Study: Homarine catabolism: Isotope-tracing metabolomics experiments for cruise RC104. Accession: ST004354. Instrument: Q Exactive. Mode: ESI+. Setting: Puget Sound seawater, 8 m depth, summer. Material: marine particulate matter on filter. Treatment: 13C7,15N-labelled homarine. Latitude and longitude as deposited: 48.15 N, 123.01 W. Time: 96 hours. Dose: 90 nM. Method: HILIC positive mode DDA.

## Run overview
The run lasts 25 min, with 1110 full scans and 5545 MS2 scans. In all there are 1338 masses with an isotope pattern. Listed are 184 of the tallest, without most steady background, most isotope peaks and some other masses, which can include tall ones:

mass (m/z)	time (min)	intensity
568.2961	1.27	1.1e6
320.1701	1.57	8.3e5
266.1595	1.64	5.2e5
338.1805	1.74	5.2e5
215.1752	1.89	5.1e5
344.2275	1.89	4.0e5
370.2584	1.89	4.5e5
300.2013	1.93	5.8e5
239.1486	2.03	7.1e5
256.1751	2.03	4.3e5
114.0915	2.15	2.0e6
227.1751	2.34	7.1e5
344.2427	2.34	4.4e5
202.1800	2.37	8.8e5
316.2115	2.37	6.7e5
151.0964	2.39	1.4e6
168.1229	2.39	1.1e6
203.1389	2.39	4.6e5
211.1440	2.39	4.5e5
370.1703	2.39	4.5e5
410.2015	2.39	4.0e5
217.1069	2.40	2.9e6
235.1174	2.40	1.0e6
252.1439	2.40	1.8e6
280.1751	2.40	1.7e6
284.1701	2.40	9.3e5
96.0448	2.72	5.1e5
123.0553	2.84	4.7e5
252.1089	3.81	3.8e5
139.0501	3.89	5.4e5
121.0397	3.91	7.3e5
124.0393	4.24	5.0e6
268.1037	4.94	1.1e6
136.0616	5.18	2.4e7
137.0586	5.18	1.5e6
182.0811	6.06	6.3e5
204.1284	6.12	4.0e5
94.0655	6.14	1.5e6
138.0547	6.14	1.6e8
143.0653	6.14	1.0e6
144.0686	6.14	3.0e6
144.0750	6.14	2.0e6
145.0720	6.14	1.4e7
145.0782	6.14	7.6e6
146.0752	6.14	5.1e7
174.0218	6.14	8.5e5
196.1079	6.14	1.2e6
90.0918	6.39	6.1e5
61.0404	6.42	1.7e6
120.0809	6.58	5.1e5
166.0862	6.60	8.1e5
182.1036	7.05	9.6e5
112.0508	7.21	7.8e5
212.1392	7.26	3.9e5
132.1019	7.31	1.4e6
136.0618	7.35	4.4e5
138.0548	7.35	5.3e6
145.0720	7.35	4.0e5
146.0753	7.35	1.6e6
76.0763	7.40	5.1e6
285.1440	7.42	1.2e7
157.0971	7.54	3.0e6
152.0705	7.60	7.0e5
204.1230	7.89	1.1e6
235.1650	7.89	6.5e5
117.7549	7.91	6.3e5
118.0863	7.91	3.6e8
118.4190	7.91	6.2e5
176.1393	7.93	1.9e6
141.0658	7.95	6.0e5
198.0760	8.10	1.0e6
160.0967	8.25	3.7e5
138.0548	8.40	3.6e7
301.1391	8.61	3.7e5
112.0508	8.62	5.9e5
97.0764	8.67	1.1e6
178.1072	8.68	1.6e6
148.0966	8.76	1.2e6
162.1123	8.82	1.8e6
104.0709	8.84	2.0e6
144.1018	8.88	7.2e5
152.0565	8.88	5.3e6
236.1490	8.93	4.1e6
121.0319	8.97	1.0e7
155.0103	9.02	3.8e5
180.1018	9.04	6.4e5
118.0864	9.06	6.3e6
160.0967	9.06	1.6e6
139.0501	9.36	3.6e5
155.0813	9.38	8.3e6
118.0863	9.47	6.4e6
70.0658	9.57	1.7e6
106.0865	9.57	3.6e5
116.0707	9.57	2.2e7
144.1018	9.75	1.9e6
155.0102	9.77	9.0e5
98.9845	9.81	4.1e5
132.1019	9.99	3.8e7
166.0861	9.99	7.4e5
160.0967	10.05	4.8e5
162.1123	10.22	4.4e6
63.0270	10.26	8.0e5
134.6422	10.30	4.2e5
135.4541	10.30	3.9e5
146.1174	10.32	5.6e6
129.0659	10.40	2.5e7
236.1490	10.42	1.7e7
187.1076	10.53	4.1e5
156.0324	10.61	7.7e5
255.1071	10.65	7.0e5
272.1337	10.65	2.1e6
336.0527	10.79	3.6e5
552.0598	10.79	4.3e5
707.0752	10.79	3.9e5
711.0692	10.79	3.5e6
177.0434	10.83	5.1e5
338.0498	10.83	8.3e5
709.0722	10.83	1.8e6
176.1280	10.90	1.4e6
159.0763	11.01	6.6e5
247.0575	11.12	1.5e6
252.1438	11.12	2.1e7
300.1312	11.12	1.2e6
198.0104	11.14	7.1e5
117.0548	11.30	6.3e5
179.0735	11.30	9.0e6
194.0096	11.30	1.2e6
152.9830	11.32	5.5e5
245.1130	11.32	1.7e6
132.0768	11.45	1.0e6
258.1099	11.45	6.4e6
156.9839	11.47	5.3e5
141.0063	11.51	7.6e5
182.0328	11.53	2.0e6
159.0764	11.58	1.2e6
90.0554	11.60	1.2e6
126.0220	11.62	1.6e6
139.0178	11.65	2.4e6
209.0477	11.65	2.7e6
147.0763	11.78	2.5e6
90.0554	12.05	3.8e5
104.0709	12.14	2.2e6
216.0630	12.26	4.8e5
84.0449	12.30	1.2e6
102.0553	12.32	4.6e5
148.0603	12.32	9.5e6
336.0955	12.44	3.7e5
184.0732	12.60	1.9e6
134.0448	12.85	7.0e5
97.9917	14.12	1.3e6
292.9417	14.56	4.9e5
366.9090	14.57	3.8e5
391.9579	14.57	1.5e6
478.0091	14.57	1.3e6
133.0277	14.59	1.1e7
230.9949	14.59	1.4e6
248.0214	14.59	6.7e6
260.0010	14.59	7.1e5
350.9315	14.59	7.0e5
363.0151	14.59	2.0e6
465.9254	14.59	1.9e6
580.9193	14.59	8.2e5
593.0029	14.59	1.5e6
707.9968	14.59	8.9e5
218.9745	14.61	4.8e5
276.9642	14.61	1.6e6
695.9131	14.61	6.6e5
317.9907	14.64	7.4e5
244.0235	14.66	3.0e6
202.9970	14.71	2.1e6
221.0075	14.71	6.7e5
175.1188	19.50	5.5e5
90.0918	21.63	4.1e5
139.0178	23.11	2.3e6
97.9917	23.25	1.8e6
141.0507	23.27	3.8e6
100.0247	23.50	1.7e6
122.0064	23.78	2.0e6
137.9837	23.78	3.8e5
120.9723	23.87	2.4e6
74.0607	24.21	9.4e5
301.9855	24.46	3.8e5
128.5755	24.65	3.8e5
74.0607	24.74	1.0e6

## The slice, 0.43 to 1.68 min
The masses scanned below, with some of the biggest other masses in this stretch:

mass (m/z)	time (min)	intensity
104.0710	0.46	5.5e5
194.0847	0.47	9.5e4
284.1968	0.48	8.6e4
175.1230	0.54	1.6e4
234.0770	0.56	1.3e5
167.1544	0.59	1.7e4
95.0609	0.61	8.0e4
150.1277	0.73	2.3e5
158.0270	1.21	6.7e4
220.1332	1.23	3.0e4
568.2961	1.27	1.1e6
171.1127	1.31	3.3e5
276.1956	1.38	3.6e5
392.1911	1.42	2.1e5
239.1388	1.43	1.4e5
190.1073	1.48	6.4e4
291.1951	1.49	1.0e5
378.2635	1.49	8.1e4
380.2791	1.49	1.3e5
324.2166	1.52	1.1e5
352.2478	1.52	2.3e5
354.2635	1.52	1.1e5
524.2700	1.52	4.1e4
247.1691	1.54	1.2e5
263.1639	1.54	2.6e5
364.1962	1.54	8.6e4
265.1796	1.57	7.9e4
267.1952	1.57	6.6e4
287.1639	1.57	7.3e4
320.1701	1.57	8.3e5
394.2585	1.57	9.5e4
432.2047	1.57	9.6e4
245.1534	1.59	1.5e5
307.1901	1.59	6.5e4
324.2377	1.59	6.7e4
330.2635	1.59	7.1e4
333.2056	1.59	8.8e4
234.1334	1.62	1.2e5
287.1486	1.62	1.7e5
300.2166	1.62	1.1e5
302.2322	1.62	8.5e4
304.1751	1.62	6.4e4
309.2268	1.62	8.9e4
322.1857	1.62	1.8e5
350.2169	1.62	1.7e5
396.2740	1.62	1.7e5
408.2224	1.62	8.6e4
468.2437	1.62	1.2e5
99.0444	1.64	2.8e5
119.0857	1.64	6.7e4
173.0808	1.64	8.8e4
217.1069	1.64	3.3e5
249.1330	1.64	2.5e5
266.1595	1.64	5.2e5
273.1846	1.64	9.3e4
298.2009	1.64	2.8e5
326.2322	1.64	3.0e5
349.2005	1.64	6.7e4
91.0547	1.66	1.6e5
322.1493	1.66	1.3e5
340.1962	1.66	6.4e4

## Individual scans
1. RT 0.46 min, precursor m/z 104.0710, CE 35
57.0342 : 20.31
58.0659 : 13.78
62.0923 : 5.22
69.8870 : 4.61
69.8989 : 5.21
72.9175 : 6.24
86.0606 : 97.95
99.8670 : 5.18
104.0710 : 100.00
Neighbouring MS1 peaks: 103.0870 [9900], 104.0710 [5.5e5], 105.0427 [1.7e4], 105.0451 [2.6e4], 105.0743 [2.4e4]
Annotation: Likely 3-aminoisobutanoic acid, CC(CN)C(=O)O (C4H9NO2, [M+H]+).
Peaks: 104.0710: precursor; 86.0606: C4H8NO+ (loss of H2O); 58.0659: C3H8N+ (loss of CH2O2); 57.0342: C3H5O+ (loss of CH5NO)
Possible structures for C4H9NO2 [M+H]+ (probability): 0.79 3-aminoisobutanoic acid, CC(CN)C(=O)O; 0.21 not listed

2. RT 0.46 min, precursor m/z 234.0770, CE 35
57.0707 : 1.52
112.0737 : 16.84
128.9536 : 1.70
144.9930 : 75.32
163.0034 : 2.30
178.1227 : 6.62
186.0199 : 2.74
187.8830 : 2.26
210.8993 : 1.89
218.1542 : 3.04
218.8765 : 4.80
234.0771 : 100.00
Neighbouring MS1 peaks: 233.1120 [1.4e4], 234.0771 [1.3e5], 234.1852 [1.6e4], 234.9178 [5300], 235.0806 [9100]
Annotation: Tentatively C[N+](C)(CCO)CCCS(=O)(=O)[O-] (C7H17NO4S, [M+Na]+). Class: Organic sulfonic acids and derivatives.
Peaks: 234.0771: precursor; 144.9930: C3H6NaO3S+ (loss of C4H11NO); 112.0737: C4H11NNaO+
Possible structures for C7H17NO4S [M+Na]+ (probability): 0.54 C[N+](C)(CCO)CCCS(=O)(=O)[O-]; 0.46 not listed

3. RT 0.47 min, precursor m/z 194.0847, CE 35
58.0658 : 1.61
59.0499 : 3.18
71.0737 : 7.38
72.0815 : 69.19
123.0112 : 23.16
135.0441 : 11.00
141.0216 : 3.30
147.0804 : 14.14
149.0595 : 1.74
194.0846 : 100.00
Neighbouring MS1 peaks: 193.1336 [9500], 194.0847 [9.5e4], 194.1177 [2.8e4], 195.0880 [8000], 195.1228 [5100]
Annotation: Ion formula probably C7H16NO3S+.
Peaks: 194.0846: precursor; 123.0112: C3H7O3S+ (loss of C4H9N); 72.0815: C4H10N+; 59.0499: C3H7O+

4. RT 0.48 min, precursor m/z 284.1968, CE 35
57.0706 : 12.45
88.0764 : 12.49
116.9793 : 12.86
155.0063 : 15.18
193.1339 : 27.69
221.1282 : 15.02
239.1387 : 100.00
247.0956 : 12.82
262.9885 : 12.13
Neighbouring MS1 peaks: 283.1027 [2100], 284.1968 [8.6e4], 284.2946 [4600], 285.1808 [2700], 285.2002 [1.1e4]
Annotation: Ion formula probably C14H26N3O3+.
Peaks: 239.1387: C12H19N2O3+ (loss of C2H7N); 221.1282: C12H17N2O2+; 193.1339: C11H17N2O+ (loss of C3H9NO2); 88.0764: C4H10NO+; 57.0706: C4H9+

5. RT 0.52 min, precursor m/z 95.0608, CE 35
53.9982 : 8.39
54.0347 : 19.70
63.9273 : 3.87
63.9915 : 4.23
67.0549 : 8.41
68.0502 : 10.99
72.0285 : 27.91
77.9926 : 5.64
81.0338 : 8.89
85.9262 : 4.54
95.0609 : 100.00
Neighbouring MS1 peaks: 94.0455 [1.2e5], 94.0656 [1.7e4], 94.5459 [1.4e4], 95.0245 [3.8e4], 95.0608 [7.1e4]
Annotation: Precursor loses HCN to 68.0502. Low-mass fragments fit 67.0549 C5H7+. No confident formula. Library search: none.

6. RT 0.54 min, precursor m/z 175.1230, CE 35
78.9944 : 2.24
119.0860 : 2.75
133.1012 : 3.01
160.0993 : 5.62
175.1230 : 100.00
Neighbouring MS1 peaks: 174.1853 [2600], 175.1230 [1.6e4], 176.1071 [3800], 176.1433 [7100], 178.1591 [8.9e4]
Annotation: Ion C11H15N2+, likely [M+H]+ of C11H14N2; structure open.
Peaks: 175.1230: precursor; 160.0993: C10H12N2+•; 133.1012: C10H13+ (loss of CH2N2); 119.0860: C9H11+ (loss of C2H4N2)
Possible structures (probability): 0.06 1,2,3,6-tetramethylpyrrolo[1,2-a]pyrazin-2-ium, Cc1ccc2c(C)[n+](C)c(C)cn12 as [M]+; 0.04 methyl-(2,4,6-trimethylphenyl)cyanamide, Cc1cc(C)c(N(C)C#N)c(C)c1 as [M+H]+; 0.03 2-but-1-en-2-yl-6-ethenylpyridin-3-amine, C=Cc1ccc(N)c(C(=C)CC)n1 as [M+H]+; 0.87 not listed

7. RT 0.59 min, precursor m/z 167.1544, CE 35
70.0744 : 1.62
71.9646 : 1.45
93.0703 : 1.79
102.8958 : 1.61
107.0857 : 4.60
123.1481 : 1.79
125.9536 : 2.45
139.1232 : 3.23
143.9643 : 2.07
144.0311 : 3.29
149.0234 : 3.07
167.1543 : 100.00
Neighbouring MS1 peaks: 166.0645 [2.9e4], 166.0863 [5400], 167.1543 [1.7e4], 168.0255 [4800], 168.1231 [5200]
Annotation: Ion formula probably C10H19N2+.

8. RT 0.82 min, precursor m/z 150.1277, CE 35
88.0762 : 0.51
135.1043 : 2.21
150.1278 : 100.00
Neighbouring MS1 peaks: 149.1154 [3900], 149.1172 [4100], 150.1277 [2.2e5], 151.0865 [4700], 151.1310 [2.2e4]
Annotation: Composition C10H16N+; not identified further. A better scan would help confirm this.
Peaks: 150.1278: precursor; 135.1043: C9H13N+•

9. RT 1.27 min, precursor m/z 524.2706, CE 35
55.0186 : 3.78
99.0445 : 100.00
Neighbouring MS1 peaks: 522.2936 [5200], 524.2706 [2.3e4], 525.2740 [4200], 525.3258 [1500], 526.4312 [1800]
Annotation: Low-mass fragments fit 99.0445 C5H7O2+. Candidate ion formulas, none certain: C23H42NO12+ 0.42. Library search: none.

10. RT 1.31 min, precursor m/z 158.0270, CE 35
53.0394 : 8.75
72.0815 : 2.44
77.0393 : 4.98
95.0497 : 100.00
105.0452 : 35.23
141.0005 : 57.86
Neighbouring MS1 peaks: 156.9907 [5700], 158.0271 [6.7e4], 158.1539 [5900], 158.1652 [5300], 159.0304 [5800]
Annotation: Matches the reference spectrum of Benzenesulfonamide. Formula C6H7NO2S, ion [M+H]+, structure N=S(=O)(O)c1ccccc1.
Peaks: 141.0005: C6H5O2S+ (loss of NH3); 95.0497: C6H7O+ (loss of HNOS); 77.0393: C6H5+ phenyl; 53.0394: C4H5+

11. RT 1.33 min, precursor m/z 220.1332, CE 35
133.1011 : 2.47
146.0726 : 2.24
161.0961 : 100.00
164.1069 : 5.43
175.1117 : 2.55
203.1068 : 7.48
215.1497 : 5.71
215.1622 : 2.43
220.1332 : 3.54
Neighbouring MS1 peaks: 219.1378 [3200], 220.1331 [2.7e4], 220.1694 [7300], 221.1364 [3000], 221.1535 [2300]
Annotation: Composition C13H18NO2+; not identified further.
Peaks: 220.1332: precursor; 203.1068: C13H15O2+ (loss of NH3); 164.1069: C10H14NO+ (loss of C3H4O); 161.0961: C11H13O+ (loss of C2H5NO)

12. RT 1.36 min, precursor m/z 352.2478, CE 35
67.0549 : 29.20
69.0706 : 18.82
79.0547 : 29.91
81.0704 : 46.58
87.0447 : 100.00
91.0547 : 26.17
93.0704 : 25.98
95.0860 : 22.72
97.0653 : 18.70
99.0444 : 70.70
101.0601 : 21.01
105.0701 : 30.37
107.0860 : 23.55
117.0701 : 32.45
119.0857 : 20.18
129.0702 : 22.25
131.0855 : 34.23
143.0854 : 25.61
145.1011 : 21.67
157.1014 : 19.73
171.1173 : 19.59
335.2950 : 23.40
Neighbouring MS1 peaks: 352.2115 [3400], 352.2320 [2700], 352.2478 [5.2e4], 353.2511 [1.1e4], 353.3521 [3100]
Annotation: Composition C20H34NO4+; not identified further.
Peaks: 171.1173: C13H15+; 157.1014: C12H13+; 145.1011: C11H13+; 143.0854: C11H11+; 131.0855: C10H11+; 129.0702: C10H9+; 119.0857: C9H11+; 117.0701: C9H9+; 107.0860: C8H11+; 105.0701: C8H9+; 101.0601: C5H9O2+; 99.0444: C5H7O2+; 97.0653: C6H9O+; 95.0860: C7H11+; 93.0704: C7H9+; 91.0547: C7H7+; 87.0447: C4H7O2+; 81.0704: C6H9+; 79.0547: C6H7+; 69.0706: C5H9+; 67.0549: C5H7+

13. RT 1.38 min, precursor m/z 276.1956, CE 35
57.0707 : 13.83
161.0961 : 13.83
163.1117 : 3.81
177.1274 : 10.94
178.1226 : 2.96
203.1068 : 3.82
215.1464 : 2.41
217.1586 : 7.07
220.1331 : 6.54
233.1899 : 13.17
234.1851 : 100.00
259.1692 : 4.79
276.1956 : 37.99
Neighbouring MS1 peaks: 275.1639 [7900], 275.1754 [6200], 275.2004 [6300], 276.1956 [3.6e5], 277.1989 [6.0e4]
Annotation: Composition C17H26NO2+; not identified further.
Peaks: 276.1956: precursor; 259.1692: C17H23O2+ (loss of NH3); 234.1851: C15H24NO+ (loss of C2H2O); 233.1899: C16H25O+ (loss of HNCO); 220.1331: C13H18NO2+ (loss of C4H8); 217.1586: C15H21O+ (loss of C2H5NO); 177.1274: C12H17O+ (loss of C5H9NO); 161.0961: C11H13O+; 57.0707: C4H9+
Possible structures for C17H25NO2 [M+H]+ (probability): 0.10 CC(C)(C)c1cc(C2CC(=O)N2)cc(C(C)(C)C)c1O (in silico); 0.03 3-(3,5-ditert-butyl-2-hydroxyphenyl)prop-2-enamide, CC(C)(C)c1cc(C=CC(N)=O)c(O)c(C(C)(C)C)c1; 0.87 not listed

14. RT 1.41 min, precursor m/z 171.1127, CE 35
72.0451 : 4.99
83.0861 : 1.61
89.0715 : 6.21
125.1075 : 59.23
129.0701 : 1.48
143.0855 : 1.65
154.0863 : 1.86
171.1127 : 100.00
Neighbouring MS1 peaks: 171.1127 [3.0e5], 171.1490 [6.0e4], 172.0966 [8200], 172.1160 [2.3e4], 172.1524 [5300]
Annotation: Ion C8H15N2O2+, likely [M+H]+ of C8H14N2O2; structure open. Class: Carboxylic acids and derivatives.
Peaks: 171.1127: precursor; 125.1075: C7H13N2+ (loss of CH2O2); 89.0715: C3H9N2O+ (loss of C5H6O); 72.0451: C3H6NO+ (loss of C5H9NO)

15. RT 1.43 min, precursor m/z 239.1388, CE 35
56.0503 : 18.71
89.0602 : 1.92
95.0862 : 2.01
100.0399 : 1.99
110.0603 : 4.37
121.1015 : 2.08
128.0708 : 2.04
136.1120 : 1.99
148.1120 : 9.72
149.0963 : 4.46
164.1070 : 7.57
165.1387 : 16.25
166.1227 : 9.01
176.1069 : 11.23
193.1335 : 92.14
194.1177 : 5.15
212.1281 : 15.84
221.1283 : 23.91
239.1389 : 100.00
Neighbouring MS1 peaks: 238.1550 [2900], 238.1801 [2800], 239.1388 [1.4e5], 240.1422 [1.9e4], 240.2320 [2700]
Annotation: Composition C12H19N2O3+; not identified further. Class: Carboxylic acids and derivatives.
Peaks: 239.1389: precursor; 221.1283: C12H17N2O2+ (loss of H2O); 212.1281: C11H18NO3+ (loss of HCN); 194.1177: C11H16NO2+ (loss of CH3NO); 193.1335: C11H17N2O+ (loss of CH2O2); 176.1069: C11H14NO+ (loss of CH5NO2); 166.1227: C10H16NO+ (loss of C2H3NO2); 165.1387: C10H17N2+ (loss of C2H2O3); 164.1070: C10H14NO+ (loss of C2H5NO2); 149.0963: C10H13O+ (loss of C2H6N2O2); 148.1120: C10H14N+ (loss of C2H5NO3); 110.0603: C6H8NO+; 56.0503: C3H6N+
Possible structures for C12H18N2O3 [M+H]+ (probability): 0.04 O=C(O)C1C2CNCC(C2)C2CCCC(=O)N21; 0.04 2-amino-6-(2-formyl-5-methylpyrrol-1-yl)hexanoic acid, Cc1ccc(C=O)n1CCCCC(N)C(=O)O (in silico); 0.03 O=C(O)C1CC2(CN1)CC1(CCCC1)NC2=O; 0.89 not listed

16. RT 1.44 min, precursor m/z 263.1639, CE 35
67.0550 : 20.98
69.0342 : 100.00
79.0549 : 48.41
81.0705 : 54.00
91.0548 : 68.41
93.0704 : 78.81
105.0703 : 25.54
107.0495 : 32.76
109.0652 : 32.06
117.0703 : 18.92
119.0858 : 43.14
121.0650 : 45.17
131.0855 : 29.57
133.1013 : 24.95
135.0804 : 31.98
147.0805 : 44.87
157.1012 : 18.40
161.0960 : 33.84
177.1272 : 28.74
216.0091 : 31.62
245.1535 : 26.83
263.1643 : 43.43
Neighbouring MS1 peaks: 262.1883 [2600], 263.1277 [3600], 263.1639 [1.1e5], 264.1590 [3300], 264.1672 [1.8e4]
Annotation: Composition C16H23O3+; not identified further.
Peaks: 263.1643: precursor; 245.1535: C16H21O2+ (loss of H2O); 177.1272: C12H17O+ (loss of C4H6O2); 161.0960: C11H13O+; 157.1012: C12H13+; 147.0805: C10H11O+; 135.0804: C9H11O+; 133.1013: C10H13+; 131.0855: C10H11+; 121.0650: C8H9O+; 119.0858: C9H11+; 117.0703: C9H9+; 109.0652: C7H9O+; 107.0495: C7H7O+; 105.0703: C8H9+; 93.0704: C7H9+; 91.0548: C7H7+; 81.0705: C6H9+; 79.0549: C6H7+; 69.0342: C4H5O+; 67.0550: C5H7+

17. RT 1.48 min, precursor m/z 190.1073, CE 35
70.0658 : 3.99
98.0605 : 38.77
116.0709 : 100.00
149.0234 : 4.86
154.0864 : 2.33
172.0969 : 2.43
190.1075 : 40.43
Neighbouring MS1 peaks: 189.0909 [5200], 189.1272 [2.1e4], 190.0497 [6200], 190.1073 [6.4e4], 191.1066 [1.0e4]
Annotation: Composition C8H16NO4+; not identified further. Class: Carboxylic acids and derivatives.
Peaks: 190.1075: precursor; 116.0709: C5H10NO2+ (loss of C3H6O2); 98.0605: C5H8NO+ (loss of C3H8O3)

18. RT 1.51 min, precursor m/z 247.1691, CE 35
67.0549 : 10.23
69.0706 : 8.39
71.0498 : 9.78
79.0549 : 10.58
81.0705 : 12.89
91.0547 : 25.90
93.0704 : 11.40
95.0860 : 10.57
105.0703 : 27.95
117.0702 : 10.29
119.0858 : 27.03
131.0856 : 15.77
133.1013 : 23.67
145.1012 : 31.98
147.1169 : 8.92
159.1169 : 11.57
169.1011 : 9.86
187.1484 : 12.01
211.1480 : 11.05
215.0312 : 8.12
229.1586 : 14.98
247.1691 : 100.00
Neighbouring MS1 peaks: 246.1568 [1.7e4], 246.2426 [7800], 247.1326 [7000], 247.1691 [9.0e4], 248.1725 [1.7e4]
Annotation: Composition C16H23O2+; not identified further.
Peaks: 247.1691: precursor; 229.1586: C16H21O+ (loss of H2O); 211.1480: C16H19+ (loss of 2 H2O); 187.1484: C14H19+ (loss of C2H4O2); 169.1011: C13H13+; 159.1169: C12H15+ (loss of C4H8O2); 147.1169: C11H15+; 145.1012: C11H13+; 133.1013: C10H13+; 131.0856: C10H11+; 119.0858: C9H11+; 117.0702: C9H9+; 105.0703: C8H9+; 95.0860: C7H11+; 93.0704: C7H9+; 91.0547: C7H7+; 81.0705: C6H9+; 79.0549: C6H7+; 71.0498: C4H7O+; 69.0706: C5H9+; 67.0549: C5H7+

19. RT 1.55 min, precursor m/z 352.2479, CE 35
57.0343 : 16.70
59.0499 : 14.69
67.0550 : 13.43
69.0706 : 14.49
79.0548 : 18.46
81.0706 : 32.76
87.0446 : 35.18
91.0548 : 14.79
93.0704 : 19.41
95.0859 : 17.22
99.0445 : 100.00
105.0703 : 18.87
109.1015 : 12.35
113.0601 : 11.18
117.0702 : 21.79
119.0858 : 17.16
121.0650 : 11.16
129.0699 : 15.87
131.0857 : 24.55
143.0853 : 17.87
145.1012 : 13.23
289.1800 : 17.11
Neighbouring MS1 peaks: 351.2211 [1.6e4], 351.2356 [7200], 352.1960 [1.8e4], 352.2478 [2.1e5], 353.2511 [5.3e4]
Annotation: Ion C20H34NO4+, likely [M+NH4]+ of C20H30O4; structure open.
Peaks: 289.1800: C18H25O3+; 145.1012: C11H13+; 143.0853: C11H11+; 131.0857: C10H11+; 129.0699: C10H9+; 121.0650: C8H9O+; 119.0858: C9H11+; 117.0702: C9H9+; 113.0601: C6H9O2+; 109.1015: C8H13+; 105.0703: C8H9+; 99.0445: C5H7O2+; 95.0859: C7H11+; 93.0704: C7H9+; 91.0548: C7H7+; 87.0446: C4H7O2+; 81.0706: C6H9+; 79.0548: C6H7+; 69.0706: C5H9+; 67.0550: C5H7+; 59.0499: C3H7O+; 57.0343: C3H5O+

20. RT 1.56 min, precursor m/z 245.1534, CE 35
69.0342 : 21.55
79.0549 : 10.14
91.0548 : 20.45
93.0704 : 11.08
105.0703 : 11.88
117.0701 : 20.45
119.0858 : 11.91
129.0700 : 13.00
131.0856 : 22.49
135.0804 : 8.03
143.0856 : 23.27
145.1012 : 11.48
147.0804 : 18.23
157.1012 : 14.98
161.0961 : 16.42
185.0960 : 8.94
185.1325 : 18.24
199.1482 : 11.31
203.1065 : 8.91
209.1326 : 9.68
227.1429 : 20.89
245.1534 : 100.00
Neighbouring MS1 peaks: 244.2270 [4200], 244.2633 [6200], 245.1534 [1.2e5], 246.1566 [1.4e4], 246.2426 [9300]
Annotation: Comes out with scan 16, which has this ion among its fragments, so it may be a piece broken off in the ion source. From this scan alone: Composition C16H21O2+; not identified further.
Peaks: 245.1534: precursor; 227.1429: C16H19O+ (loss of H2O); 209.1326: C16H17+ (loss of 2 H2O); 203.1065: C13H15O2+ (loss of C3H6); 199.1482: C15H19+ (loss of CH2O2); 185.1325: C14H17+ (loss of C2H4O2); 185.0960: C13H13O+ (loss of C3H8O); 161.0961: C11H13O+ (loss of C5H8O); 157.1012: C12H13+ (loss of C4H8O2); 147.0804: C10H11O+ (loss of C6H10O); 145.1012: C11H13+; 143.0856: C11H11+; 135.0804: C9H11O+; 131.0856: C10H11+; 129.0700: C10H9+; 119.0858: C9H11+; 117.0701: C9H9+; 105.0703: C8H9+; 93.0704: C7H9+; 91.0548: C7H7+; 79.0549: C6H7+; 69.0342: C4H5O+

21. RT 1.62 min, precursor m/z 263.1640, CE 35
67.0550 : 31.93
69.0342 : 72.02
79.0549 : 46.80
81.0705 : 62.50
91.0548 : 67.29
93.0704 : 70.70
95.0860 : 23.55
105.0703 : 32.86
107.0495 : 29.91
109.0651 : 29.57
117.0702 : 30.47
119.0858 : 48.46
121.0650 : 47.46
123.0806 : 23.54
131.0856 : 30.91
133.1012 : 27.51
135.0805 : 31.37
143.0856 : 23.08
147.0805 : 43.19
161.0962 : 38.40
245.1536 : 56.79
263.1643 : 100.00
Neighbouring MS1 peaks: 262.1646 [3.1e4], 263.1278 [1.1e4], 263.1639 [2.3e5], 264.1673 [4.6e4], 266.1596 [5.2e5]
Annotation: Composition C16H23O3+; not identified further.
Peaks: 263.1643: precursor; 245.1536: C16H21O2+ (loss of H2O); 161.0962: C11H13O+; 147.0805: C10H11O+; 143.0856: C11H11+; 135.0805: C9H11O+; 133.1012: C10H13+; 131.0856: C10H11+; 123.0806: C8H11O+; 121.0650: C8H9O+; 119.0858: C9H11+; 117.0702: C9H9+; 109.0651: C7H9O+; 107.0495: C7H7O+; 105.0703: C8H9+; 95.0860: C7H11+; 93.0704: C7H9+; 91.0548: C7H7+; 81.0705: C6H9+; 79.0549: C6H7+; 69.0342: C4H5O+; 67.0550: C5H7+

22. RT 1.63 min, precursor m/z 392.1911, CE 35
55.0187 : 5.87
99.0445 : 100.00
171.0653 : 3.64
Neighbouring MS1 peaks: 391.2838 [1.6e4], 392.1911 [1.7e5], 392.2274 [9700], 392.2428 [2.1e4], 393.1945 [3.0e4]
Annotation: Ion C17H30NO9+, likely [M+NH4]+ of C17H26O9; structure open. Class: Carboxylic acids and derivatives.
Peaks: 99.0445: C5H7O2+; 55.0187: C3H3O+
Possible structures for C17H26O9 [M+NH4]+ (probability): 0.17 C=CC(=O)OCCOCCOCCOCCOC(=O)CCOC(=O)C=C (in silico); 0.83 not listed

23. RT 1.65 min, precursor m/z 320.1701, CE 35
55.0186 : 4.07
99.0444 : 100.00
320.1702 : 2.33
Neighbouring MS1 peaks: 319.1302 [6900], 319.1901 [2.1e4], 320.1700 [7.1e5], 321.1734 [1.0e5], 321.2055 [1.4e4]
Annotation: Composition C14H26NO7+; not identified further.
Peaks: 320.1702: precursor; 99.0444: C5H7O2+; 55.0186: C3H3O+

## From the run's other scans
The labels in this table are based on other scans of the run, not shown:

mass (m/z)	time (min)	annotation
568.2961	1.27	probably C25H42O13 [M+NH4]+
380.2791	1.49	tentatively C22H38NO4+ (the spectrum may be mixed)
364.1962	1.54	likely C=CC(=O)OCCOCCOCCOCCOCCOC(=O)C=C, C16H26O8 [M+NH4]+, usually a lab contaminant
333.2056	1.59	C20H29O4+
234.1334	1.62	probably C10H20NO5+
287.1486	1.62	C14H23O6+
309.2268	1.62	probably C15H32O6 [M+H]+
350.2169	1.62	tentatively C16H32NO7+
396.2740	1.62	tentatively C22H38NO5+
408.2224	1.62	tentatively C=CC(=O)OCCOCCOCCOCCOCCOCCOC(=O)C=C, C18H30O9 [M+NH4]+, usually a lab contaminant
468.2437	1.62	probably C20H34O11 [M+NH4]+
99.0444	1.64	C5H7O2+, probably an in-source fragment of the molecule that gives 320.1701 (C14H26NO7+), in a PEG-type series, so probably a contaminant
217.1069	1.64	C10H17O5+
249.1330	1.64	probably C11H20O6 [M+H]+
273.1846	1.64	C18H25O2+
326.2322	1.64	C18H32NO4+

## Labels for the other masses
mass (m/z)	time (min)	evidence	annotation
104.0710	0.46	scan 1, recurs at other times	likely 3-aminoisobutanoic acid, C4H9NO2 [M+H]+ (perhaps background, or a peak's tail)
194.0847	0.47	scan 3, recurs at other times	tentatively C7H16NO3S+ (perhaps background, or a peak's tail)
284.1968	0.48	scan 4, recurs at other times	tentatively C14H26N3O3+ (perhaps background, or a peak's tail)
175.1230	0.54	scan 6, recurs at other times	probably C11H14N2 [M+H]+ (perhaps background, or a peak's tail)
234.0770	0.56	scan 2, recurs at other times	tentatively C[N+](C)(CCO)CCCS(=O)(=O)[O-], C7H17NO4S [M+Na]+, usually a lab contaminant (perhaps background, or a peak's tail)
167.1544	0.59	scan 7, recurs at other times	tentatively C10H19N2+ (perhaps background, or a peak's tail)
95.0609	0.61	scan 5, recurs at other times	unassigned (perhaps background, or a peak's tail)
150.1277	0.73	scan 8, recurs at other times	probably C10H16N+ (perhaps background, or a peak's tail)
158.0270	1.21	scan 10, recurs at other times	putatively Benzenesulfonamide, C6H7NO2S [M+H]+ (perhaps background, or a peak's tail)
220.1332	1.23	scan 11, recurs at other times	C13H18NO2+ (perhaps background, or a peak's tail)
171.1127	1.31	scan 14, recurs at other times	probably C8H14N2O2 [M+H]+ (perhaps background, or a peak's tail)
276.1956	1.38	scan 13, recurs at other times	C17H26NO2+ (perhaps background, or a peak's tail)
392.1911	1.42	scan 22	probably C17H26O9 [M+NH4]+
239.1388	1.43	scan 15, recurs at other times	C12H19N2O3+ (perhaps background, or a peak's tail)
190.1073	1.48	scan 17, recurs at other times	C8H16NO4+ (perhaps background, or a peak's tail)
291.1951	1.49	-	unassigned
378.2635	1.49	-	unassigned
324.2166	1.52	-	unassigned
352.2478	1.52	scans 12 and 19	probably C20H30O4 [M+NH4]+
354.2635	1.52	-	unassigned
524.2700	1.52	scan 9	unassigned
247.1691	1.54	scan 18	C16H23O2+
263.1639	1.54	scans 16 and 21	C16H23O3+, in a PEG-type series, so probably a contaminant
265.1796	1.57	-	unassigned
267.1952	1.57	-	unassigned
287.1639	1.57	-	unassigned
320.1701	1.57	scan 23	C14H26NO7+, in a PEG-type series, so probably a contaminant
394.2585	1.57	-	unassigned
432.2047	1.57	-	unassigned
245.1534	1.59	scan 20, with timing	C16H21O2+, probably an in-source fragment of the molecule that gives 263.1639 (C16H23O3+), in a PEG-type series, so probably a contaminant
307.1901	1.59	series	probably an ethoxylated polymer, in a series with steps of C2H4O
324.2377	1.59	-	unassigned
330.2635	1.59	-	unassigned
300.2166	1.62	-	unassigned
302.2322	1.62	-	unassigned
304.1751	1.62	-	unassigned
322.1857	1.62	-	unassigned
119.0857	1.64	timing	probably an in-source fragment of the molecule that gives 263.1639 (C16H23O3+), in a PEG-type series, so probably a contaminant
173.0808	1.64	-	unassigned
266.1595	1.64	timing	probably [M+NH4]+ of the molecule that gives 249.1330 (C11H20O6)
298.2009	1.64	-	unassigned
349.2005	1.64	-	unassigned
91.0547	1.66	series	probably an ethoxylated polymer, in a series with steps of C2H4O
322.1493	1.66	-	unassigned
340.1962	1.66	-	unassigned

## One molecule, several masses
- At 1.64 min, 2 masses probably come from one molecule, C11H20O6: 249.1330 [M+H]+ and 266.1595 [M+NH4]+.